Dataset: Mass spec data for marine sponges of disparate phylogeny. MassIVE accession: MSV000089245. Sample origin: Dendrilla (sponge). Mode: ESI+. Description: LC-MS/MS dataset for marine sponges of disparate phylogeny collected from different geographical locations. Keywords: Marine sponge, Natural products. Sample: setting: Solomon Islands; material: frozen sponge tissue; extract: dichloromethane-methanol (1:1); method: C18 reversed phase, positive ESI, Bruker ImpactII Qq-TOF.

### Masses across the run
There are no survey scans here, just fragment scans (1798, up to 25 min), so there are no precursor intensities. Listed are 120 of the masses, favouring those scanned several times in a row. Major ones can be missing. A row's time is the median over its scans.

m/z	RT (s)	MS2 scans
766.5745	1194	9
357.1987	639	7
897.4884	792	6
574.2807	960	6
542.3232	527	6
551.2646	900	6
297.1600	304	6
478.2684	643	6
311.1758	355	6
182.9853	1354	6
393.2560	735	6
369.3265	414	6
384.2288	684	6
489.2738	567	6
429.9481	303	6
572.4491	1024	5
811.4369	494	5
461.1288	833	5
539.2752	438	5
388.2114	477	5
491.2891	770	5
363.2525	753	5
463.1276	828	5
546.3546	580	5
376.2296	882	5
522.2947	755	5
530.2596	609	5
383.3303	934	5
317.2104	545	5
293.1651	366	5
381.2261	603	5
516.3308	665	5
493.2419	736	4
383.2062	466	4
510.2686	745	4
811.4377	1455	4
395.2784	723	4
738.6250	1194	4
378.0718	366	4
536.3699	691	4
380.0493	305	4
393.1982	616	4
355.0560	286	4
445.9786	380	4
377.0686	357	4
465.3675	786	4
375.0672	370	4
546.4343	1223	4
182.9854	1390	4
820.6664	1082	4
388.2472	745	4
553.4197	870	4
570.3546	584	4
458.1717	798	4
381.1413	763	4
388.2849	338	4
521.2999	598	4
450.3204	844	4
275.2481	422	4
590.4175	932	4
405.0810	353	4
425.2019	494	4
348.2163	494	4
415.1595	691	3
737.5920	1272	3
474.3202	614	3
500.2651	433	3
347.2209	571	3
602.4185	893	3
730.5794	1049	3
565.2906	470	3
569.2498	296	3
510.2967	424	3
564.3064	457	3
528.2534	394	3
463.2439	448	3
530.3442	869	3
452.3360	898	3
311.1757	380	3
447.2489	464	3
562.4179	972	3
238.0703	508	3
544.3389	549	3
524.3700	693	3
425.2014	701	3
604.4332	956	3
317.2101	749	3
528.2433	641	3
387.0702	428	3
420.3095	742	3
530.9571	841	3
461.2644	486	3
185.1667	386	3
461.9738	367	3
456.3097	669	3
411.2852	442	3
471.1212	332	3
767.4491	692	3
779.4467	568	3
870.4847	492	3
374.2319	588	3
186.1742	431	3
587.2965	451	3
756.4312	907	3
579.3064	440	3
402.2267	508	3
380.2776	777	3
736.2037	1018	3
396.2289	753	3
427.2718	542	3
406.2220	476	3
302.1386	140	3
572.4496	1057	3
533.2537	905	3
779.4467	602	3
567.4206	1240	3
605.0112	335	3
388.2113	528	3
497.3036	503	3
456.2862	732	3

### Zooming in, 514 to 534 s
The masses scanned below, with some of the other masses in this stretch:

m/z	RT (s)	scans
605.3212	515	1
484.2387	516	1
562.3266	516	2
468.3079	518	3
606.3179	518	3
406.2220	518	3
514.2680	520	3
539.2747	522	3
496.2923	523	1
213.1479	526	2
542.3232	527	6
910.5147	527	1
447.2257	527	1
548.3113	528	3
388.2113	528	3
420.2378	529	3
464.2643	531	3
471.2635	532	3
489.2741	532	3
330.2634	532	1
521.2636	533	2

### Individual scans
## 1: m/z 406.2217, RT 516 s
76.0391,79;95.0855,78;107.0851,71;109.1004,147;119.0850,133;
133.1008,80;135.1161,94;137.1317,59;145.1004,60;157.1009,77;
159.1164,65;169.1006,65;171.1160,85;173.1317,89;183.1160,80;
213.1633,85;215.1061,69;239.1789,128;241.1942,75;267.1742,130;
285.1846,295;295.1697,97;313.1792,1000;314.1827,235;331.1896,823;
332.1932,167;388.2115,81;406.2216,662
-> The ion is C22H32NO6+.
Assigned peaks:
- 76.0391: C2H6NO2+
- 95.0855: C7H11+
- 107.0851: C8H11+
- 109.1004: C8H13+
- 119.0850: C9H11+
- 133.1008: C10H13+
- 135.1161: C10H15+
- 137.1317: C10H17+
- 145.1004: C11H13+
- 157.1009: C12H13+
- 159.1164: C12H15+
- 169.1006: C13H13+
- 171.1160: C13H15+
- 173.1317: C13H17+
- 183.1160: C14H15+
- 213.1633: C16H21+
- 215.1061: C14H15O2+
- 239.1789: C18H23+
- 241.1942: C18H25+
- 267.1742: C19H23O+
- 285.1846: C19H25O2+
- 295.1697: C20H23O2+
- 313.1792: C20H25O3+ (loss of C2H7NO3)
- 331.1896: C20H27O4+ (loss of C2H5NO2)
- 388.2115: C22H30NO5+ (loss of H2O)
- 406.2216: precursor

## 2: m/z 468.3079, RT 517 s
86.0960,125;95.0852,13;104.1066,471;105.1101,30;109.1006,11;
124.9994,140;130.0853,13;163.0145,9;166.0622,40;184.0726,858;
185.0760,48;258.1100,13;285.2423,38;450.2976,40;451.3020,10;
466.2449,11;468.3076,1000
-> LPC 14:0, C22H46NO7P, [M+H]+; lysophosphatidylcholine by its class-specific fragments.
Assigned peaks:
- 86.0960: C5H12N+
- 104.1066: C5H14NO+
- 124.9994: C2H6O4P+
- 166.0622: C5H13NO3P+
- 184.0726: C5H15NO4P+
- 285.2423: C17H33O3+
- 450.2976: C22H45NO6P+ (loss of H2O)
- 468.3076: precursor

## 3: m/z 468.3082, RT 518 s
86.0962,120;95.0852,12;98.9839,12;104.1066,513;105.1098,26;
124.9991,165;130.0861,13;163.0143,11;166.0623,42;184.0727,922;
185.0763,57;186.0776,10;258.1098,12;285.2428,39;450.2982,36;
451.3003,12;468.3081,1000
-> Lipid: LPC 14:0 (C22H46NO7P, [M+H]+).
Assigned peaks:
- 86.0962: C5H12N+
- 104.1066: C5H14NO+
- 124.9991: C2H6O4P+
- 166.0623: C5H13NO3P+
- 184.0727: C5H15NO4P+
- 285.2428: C17H33O3+
- 468.3081: precursor

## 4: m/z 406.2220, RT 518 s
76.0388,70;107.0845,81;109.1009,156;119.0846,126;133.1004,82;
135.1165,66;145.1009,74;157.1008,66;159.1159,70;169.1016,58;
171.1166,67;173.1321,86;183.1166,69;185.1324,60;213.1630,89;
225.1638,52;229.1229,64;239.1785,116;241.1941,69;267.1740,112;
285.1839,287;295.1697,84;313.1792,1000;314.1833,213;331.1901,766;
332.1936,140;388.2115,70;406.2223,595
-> The ion is C22H32NO6+.
Assigned peaks:
- 76.0388: C2H6NO2+
- 107.0845: C8H11+
- 109.1009: C8H13+
- 119.0846: C9H11+
- 133.1004: C10H13+
- 135.1165: C10H15+
- 145.1009: C11H13+
- 157.1008: C12H13+
- 159.1159: C12H15+
- 169.1016: C13H13+
- 171.1166: C13H15+
- 173.1321: C13H17+
- 183.1166: C14H15+
- 185.1324: C14H17+
- 213.1630: C16H21+
- 225.1638: C17H21+
- 239.1785: C18H23+
- 241.1941: C18H25+
- 267.1740: C19H23O+
- 285.1839: C19H25O2+
- 295.1697: C20H23O2+
- 313.1792: C20H25O3+ (loss of C2H7NO3)
- 331.1901: C20H27O4+ (loss of C2H5NO2)
- 388.2115: C22H30NO5+ (loss of H2O)
- 406.2223: precursor

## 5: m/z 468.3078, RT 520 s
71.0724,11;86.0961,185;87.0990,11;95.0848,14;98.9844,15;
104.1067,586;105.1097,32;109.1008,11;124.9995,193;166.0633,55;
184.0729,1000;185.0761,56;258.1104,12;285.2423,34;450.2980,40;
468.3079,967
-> Level 3: LPC 14:0 | C22H46NO7P | [M+H]+.
Assigned peaks:
- 86.0961: C5H12N+
- 104.1067: C5H14NO+
- 124.9995: C2H6O4P+
- 184.0729: C5H15NO4P+
- 450.2980: C22H45NO6P+ (loss of H2O)
- 468.3079: precursor

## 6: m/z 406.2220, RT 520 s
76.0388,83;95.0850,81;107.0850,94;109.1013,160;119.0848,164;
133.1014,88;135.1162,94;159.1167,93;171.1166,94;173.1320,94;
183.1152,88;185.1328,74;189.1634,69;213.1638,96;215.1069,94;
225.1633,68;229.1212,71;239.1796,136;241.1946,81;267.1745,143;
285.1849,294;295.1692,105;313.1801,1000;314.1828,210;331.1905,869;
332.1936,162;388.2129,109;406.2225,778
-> The ion is C22H32NO6+.
Assigned peaks:
- 76.0388: C2H6NO2+
- 95.0850: C7H11+
- 107.0850: C8H11+
- 109.1013: C8H13+
- 119.0848: C9H11+
- 133.1014: C10H13+
- 135.1162: C10H15+
- 159.1167: C12H15+
- 171.1166: C13H15+
- 173.1320: C13H17+
- 185.1328: C14H17+
- 189.1634: C14H21+
- 213.1638: C16H21+
- 215.1069: C14H15O2+
- 225.1633: C17H21+
- 229.1212: C15H17O2+
- 239.1796: C18H23+
- 241.1946: C18H25+
- 267.1745: C19H23O+
- 285.1849: C19H25O2+
- 295.1692: C20H23O2+
- 313.1801: C20H25O3+ (loss of C2H7NO3)
- 331.1905: C20H27O4+ (loss of C2H5NO2)
- 406.2225: precursor

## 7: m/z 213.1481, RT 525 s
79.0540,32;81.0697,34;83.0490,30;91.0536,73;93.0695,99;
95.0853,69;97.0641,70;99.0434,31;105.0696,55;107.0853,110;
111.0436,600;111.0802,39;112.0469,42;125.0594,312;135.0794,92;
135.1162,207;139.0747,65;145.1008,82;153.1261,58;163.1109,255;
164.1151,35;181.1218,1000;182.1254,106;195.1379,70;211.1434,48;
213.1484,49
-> The ion is C12H21O3+.
Assigned peaks:
- 91.0536: C7H7+
- 93.0695: C7H9+
- 95.0853: C7H11+
- 97.0641: C6H9O+
- 105.0696: C8H9+
- 107.0853: C8H11+
- 111.0436: C6H7O2+
- 125.0594: C7H9O2+ (loss of C5H12O)
- 135.0794: C9H11O+
- 135.1162: C10H15+ (loss of C2H6O3)
- 139.0747: C8H11O2+ (loss of C4H10O)
- 145.1008: C11H13+
- 153.1261: C10H17O+ (loss of C2H4O2)
- 163.1109: C11H15O+
- 181.1218: C11H17O2+ (loss of CH4O)
- 195.1379: C12H19O2+ (loss of H2O)

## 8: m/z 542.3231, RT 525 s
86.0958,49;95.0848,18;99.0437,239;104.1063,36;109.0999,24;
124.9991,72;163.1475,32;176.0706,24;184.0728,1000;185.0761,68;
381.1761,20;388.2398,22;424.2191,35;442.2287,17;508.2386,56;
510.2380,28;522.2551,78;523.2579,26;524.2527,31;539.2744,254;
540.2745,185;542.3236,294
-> Lipid: LPC 20:5 (C28H48NO7P, [M+H]+).
Assigned peaks:
- 86.0958: C5H12N+
- 99.0437: C5H7O2+
- 124.9991: C2H6O4P+
- 184.0728: C5H15NO4P+
- 542.3236: precursor

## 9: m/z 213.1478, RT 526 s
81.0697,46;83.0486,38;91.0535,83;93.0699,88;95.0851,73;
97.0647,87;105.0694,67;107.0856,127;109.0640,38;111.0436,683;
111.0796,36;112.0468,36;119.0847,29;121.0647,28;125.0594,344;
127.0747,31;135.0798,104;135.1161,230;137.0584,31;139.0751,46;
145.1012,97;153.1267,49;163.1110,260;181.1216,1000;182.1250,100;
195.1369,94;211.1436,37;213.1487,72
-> The ion is C12H21O3+.
Assigned peaks:
- 81.0697: C6H9+
- 91.0535: C7H7+
- 93.0699: C7H9+
- 95.0851: C7H11+
- 97.0647: C6H9O+
- 105.0694: C8H9+
- 107.0856: C8H11+
- 111.0436: C6H7O2+
- 125.0594: C7H9O2+ (loss of C5H12O)
- 135.0798: C9H11O+
- 135.1161: C10H15+ (loss of C2H6O3)
- 139.0751: C8H11O2+ (loss of C4H10O)
- 145.1012: C11H13+
- 153.1267: C10H17O+ (loss of C2H4O2)
- 163.1110: C11H15O+
- 181.1216: C11H17O2+ (loss of CH4O)
- 195.1369: C12H19O2+ (loss of H2O)

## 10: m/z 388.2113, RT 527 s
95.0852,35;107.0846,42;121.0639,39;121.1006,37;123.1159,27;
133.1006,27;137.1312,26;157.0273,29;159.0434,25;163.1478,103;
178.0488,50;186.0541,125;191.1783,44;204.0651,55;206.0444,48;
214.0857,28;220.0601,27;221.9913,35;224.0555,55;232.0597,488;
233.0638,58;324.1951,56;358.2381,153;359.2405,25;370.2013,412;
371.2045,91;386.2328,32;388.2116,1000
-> Ion C22H30NO5+, likely [M+H]+ of C22H29NO5; structure open.
Assigned peaks:
- 95.0852: C7H11+
- 107.0846: C8H11+
- 121.0639: C8H9O+
- 121.1006: C9H13+
- 123.1159: C9H15+
- 133.1006: C10H13+
- 137.1312: C10H17+
- 159.0434: C10H7O2+
- 163.1478: C12H19+
- 178.0488: C9H8NO3+
- 186.0541: C11H8NO2+
- 191.1783: C14H23+
- 204.0651: C11H10NO3+
- 206.0444: C10H8NO4+
- 214.0857: C13H12NO2+
- 220.0601: C11H10NO4+
- 224.0555: C10H10NO5+
- 232.0597: C12H10NO4+
- 324.1951: C21H26NO2+ (loss of CH2O2 + H2O)
- 370.2013: C22H28NO4+ (loss of H2O)
- 388.2116: precursor

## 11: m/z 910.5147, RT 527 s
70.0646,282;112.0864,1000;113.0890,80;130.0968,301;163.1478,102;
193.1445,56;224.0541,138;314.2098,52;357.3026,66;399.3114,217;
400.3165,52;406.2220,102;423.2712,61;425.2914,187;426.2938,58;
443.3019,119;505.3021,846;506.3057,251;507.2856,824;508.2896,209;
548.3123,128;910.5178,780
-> By mass alone: 163.1478 C12H19+, 130.0968 C5H12N3O+, 112.0864 C5H10N3+, 70.0646 C4H8N+.

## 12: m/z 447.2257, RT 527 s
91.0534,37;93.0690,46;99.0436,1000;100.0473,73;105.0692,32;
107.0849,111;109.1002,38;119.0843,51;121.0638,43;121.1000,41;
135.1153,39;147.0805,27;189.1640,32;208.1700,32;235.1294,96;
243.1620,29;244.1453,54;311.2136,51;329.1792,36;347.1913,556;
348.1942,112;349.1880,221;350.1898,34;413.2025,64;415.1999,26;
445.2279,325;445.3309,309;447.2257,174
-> By mass alone: 119.0843 C9H11+, 107.0849 C8H11+.

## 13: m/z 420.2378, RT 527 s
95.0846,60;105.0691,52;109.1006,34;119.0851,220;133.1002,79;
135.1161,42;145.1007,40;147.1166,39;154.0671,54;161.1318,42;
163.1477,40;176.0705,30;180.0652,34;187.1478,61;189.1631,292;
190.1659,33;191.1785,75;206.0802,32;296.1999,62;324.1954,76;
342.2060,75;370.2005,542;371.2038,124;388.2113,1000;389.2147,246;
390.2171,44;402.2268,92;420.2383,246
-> Ion C23H34NO6+, likely [M+H]+ of C23H33NO6; structure open.
Assigned peaks:
- 95.0846: C7H11+
- 105.0691: C8H9+
- 119.0851: C9H11+
- 133.1002: C10H13+
- 135.1161: C10H15+
- 145.1007: C11H13+
- 161.1318: C12H17+
- 187.1478: C14H19+
- 189.1631: C14H21+
- 191.1785: C14H23+
- 296.1999: C20H26NO+
- 324.1954: C21H26NO2+
- 342.2060: C21H28NO3+ (loss of C2H6O3)
- 370.2005: C22H28NO4+
- 388.2113: C22H30NO5+ (loss of CH4O)
- 402.2268: C23H32NO5+ (loss of H2O)
- 420.2383: precursor

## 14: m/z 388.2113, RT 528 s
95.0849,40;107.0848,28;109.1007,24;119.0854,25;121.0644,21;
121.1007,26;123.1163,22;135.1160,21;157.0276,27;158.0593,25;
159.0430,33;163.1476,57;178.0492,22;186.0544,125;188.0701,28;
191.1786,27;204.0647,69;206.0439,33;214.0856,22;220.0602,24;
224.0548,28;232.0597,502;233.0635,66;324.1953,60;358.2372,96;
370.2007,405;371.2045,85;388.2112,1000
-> The ion is C22H30NO5+.
Assigned peaks:
- 95.0849: C7H11+
- 107.0848: C8H11+
- 109.1007: C8H13+
- 119.0854: C9H11+
- 121.0644: C8H9O+
- 121.1007: C9H13+
- 123.1163: C9H15+
- 135.1160: C10H15+
- 158.0593: C10H8NO+
- 159.0430: C10H7O2+
- 163.1476: C12H19+
- 178.0492: C9H8NO3+
- 186.0544: C11H8NO2+
- 188.0701: C11H10NO2+
- 191.1786: C14H23+
- 204.0647: C11H10NO3+
- 206.0439: C10H8NO4+
- 214.0856: C13H12NO2+
- 220.0602: C11H10NO4+
- 224.0548: C10H10NO5+
- 232.0597: C12H10NO4+
- 324.1953: C21H26NO2+ (loss of CH2O2 + H2O)
- 370.2007: C22H28NO4+ (loss of H2O)
- 388.2112: precursor

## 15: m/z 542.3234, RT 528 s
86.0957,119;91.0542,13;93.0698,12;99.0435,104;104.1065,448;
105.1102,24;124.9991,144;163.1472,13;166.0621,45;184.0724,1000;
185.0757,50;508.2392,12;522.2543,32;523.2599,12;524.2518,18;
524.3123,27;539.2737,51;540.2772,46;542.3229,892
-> Lipid: LPC 20:5 (C28H48NO7P, [M+H]+).
Assigned peaks:
- 86.0957: C5H12N+
- 99.0435: C5H7O2+
- 104.1065: C5H14NO+
- 124.9991: C2H6O4P+
- 166.0621: C5H13NO3P+
- 184.0724: C5H15NO4P+
- 542.3229: precursor

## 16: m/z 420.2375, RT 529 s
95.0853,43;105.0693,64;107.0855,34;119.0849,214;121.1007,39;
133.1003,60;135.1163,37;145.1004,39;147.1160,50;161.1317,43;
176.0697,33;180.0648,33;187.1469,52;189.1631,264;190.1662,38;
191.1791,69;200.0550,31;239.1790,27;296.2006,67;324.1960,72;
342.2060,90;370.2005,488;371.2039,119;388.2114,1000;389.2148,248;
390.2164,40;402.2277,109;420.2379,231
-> Ion C23H34NO6+, likely [M+H]+ of C23H33NO6; structure open.
Assigned peaks:
- 95.0853: C7H11+
- 105.0693: C8H9+
- 119.0849: C9H11+
- 133.1003: C10H13+
- 147.1160: C11H15+
- 161.1317: C12H17+
- 187.1469: C14H19+
- 189.1631: C14H21+
- 191.1791: C14H23+
- 296.2006: C20H26NO+
- 324.1960: C21H26NO2+
- 342.2060: C21H28NO3+ (loss of C2H6O3)
- 370.2005: C22H28NO4+
- 388.2114: C22H30NO5+ (loss of CH4O)
- 402.2277: C23H32NO5+ (loss of H2O)
- 420.2379: precursor

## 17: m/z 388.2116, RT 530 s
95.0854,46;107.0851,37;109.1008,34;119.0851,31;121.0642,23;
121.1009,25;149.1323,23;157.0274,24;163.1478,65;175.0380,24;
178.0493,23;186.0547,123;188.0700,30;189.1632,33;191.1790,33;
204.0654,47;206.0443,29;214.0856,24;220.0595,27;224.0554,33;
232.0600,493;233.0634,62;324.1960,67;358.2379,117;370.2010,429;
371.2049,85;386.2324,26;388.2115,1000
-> The ion is C22H30NO5+.
Assigned peaks:
- 95.0854: C7H11+
- 107.0851: C8H11+
- 109.1008: C8H13+
- 119.0851: C9H11+
- 121.0642: C8H9O+
- 121.1009: C9H13+
- 149.1323: C11H17+
- 163.1478: C12H19+
- 175.0380: C10H7O3+
- 178.0493: C9H8NO3+
- 186.0547: C11H8NO2+
- 188.0700: C11H10NO2+
- 189.1632: C14H21+
- 191.1790: C14H23+
- 204.0654: C11H10NO3+
- 206.0443: C10H8NO4+
- 214.0856: C13H12NO2+
- 220.0595: C11H10NO4+
- 224.0554: C10H10NO5+
- 232.0600: C12H10NO4+
- 324.1960: C21H26NO2+ (loss of CH2O2 + H2O)
- 370.2010: C22H28NO4+ (loss of H2O)
- 388.2115: precursor

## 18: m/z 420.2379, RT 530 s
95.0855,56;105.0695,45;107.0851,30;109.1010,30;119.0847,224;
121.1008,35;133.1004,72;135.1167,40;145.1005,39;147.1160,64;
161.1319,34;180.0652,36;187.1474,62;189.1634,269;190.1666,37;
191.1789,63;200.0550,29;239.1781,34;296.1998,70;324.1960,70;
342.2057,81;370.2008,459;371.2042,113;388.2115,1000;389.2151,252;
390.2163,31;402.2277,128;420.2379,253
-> Ion C23H34NO6+, likely [M+H]+ of C23H33NO6; structure open.
Assigned peaks:
- 95.0855: C7H11+
- 105.0695: C8H9+
- 119.0847: C9H11+
- 133.1004: C10H13+
- 135.1167: C10H15+
- 147.1160: C11H15+
- 187.1474: C14H19+
- 189.1634: C14H21+
- 191.1789: C14H23+
- 296.1998: C20H26NO+
- 324.1960: C21H26NO2+
- 342.2057: C21H28NO3+ (loss of C2H6O3)
- 370.2008: C22H28NO4+
- 388.2115: C22H30NO5+ (loss of CH4O)
- 402.2277: C23H32NO5+ (loss of H2O)
- 420.2379: precursor

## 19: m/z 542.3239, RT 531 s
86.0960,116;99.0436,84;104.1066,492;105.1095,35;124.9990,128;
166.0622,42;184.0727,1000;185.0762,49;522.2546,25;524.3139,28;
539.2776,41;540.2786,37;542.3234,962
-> LPC 20:5, C28H48NO7P, [M+H]+; lysophosphatidylcholine by its class-specific fragments. Double-bond position and branching are not determined.
Assigned peaks:
- 86.0960: C5H12N+
- 99.0436: C5H7O2+
- 104.1066: C5H14NO+
- 124.9990: C2H6O4P+
- 166.0622: C5H13NO3P+
- 184.0727: C5H15NO4P+
- 542.3234: precursor

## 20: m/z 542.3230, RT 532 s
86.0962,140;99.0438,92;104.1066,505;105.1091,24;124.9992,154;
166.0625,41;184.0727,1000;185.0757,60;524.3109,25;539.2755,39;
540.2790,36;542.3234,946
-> Fragments are those of a lysophosphatidylcholine. Mass fits LPC 20:5, C28H48NO7P, as [M+H]+. Double-bond position and branching are not determined.
Assigned peaks:
- 86.0962: C5H12N+
- 99.0438: C5H7O2+
- 104.1066: C5H14NO+
- 124.9992: C2H6O4P+
- 166.0625: C5H13NO3P+
- 184.0727: C5H15NO4P+
- 542.3234: precursor

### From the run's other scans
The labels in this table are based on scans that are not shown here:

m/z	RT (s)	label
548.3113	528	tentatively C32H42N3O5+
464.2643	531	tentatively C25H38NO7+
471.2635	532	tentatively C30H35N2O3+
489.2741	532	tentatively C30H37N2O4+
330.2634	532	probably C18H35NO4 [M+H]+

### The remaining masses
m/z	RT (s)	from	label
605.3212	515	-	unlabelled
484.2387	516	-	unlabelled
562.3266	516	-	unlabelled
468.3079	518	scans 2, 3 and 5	LPC 14:0, C22H46NO7P [M+H]+
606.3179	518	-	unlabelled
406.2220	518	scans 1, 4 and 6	C22H32NO6+
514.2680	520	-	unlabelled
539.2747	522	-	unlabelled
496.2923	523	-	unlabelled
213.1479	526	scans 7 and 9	C12H21O3+
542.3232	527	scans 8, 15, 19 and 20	LPC 20:5, C28H48NO7P [M+H]+
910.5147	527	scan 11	unlabelled
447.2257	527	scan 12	unlabelled
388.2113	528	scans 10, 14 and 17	probably C22H29NO5 [M+H]+
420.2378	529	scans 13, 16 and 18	probably C23H33NO6 [M+H]+
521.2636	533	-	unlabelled